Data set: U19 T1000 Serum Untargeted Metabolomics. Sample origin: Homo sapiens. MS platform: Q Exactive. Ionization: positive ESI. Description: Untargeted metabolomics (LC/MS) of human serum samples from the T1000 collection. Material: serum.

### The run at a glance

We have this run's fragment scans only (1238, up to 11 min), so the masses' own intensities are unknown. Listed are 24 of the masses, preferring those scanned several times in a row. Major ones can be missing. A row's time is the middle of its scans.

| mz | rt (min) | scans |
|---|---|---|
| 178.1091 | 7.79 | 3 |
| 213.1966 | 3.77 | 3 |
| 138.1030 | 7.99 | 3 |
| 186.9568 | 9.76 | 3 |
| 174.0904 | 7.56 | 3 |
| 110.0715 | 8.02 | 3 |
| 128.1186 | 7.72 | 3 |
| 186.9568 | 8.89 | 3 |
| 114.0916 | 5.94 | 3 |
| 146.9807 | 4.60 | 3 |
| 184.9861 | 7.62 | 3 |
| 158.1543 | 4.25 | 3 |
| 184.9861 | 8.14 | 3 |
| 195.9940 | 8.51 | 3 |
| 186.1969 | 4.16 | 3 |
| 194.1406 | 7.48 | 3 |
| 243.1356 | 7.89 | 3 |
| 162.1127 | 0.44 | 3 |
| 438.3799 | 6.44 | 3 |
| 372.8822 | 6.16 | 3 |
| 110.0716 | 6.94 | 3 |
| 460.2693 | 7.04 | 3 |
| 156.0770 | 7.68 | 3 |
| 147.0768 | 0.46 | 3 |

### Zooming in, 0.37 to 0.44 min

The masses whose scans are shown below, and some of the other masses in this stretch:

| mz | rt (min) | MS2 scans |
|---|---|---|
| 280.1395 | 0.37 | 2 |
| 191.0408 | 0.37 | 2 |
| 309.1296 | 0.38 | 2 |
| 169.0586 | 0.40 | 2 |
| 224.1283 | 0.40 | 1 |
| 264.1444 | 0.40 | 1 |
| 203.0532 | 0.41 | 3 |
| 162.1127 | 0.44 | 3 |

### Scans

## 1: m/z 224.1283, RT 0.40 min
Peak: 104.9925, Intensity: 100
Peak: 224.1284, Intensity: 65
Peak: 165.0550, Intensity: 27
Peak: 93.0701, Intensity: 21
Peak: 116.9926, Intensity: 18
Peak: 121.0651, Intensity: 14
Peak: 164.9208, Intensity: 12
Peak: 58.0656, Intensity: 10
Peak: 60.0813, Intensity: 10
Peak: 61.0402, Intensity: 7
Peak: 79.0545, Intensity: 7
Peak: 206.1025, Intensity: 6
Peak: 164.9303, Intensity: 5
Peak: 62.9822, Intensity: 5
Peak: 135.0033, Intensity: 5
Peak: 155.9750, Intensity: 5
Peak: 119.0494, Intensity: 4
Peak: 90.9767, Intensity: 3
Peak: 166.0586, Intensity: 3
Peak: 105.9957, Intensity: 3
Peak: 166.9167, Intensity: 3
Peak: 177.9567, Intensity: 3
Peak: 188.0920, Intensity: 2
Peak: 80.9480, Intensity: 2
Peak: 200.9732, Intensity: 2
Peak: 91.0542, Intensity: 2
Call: Tentative composition C12H18NO3+.

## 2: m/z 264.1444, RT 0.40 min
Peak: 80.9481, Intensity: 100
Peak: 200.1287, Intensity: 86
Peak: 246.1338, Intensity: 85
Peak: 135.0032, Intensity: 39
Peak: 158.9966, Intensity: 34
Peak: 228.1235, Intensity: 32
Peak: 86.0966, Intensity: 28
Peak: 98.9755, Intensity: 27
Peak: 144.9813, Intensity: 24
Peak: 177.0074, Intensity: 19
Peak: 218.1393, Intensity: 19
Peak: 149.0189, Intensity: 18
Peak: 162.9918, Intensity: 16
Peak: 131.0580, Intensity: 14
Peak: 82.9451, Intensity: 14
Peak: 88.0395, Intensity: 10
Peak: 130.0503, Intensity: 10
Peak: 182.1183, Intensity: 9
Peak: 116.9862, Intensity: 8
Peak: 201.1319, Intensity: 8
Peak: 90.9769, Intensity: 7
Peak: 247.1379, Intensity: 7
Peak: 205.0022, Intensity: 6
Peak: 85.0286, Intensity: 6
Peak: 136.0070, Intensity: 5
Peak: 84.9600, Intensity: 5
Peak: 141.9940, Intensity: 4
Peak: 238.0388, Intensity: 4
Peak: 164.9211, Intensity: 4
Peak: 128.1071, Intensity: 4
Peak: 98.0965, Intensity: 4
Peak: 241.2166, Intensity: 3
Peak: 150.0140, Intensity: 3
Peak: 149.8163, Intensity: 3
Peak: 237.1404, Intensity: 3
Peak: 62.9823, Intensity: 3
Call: Tentative composition C11H22NO6+. Some main peaks are unassigned, so the spectrum may be mixed.

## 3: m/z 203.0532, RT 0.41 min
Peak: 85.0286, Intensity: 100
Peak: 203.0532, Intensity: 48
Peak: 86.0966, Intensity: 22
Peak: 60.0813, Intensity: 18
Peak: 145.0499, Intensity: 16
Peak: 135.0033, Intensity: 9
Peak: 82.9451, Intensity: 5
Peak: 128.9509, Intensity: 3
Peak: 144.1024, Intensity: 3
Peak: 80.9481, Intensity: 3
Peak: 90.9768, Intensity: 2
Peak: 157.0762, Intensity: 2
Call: By mass alone: 85.0286 C4H5O2+. Often a marker: 85.0286 (the acylcarnitine marker); isomers are possible. No formula scored well. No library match.

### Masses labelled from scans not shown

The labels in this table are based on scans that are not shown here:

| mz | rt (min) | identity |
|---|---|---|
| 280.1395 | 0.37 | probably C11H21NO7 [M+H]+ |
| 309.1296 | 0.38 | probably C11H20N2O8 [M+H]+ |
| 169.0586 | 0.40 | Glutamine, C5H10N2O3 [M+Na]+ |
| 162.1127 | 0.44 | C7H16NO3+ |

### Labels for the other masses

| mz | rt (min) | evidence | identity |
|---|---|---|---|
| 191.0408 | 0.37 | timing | probably [M+2Na-H]+ of the molecule that gives 169.0586 (Glutamine) |
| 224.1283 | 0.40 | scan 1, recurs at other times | tentatively C12H18NO3+ (perhaps background, or a peak's tail) |
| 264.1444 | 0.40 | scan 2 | tentatively C11H22NO6+ (the spectrum may be mixed) |
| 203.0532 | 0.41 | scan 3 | unassigned |

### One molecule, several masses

- At 0.40 min, 2 masses probably come from one molecule, Glutamine (C5H10N2O3): 169.0586 [M+Na]+ and 191.0408 [M+2Na-H]+.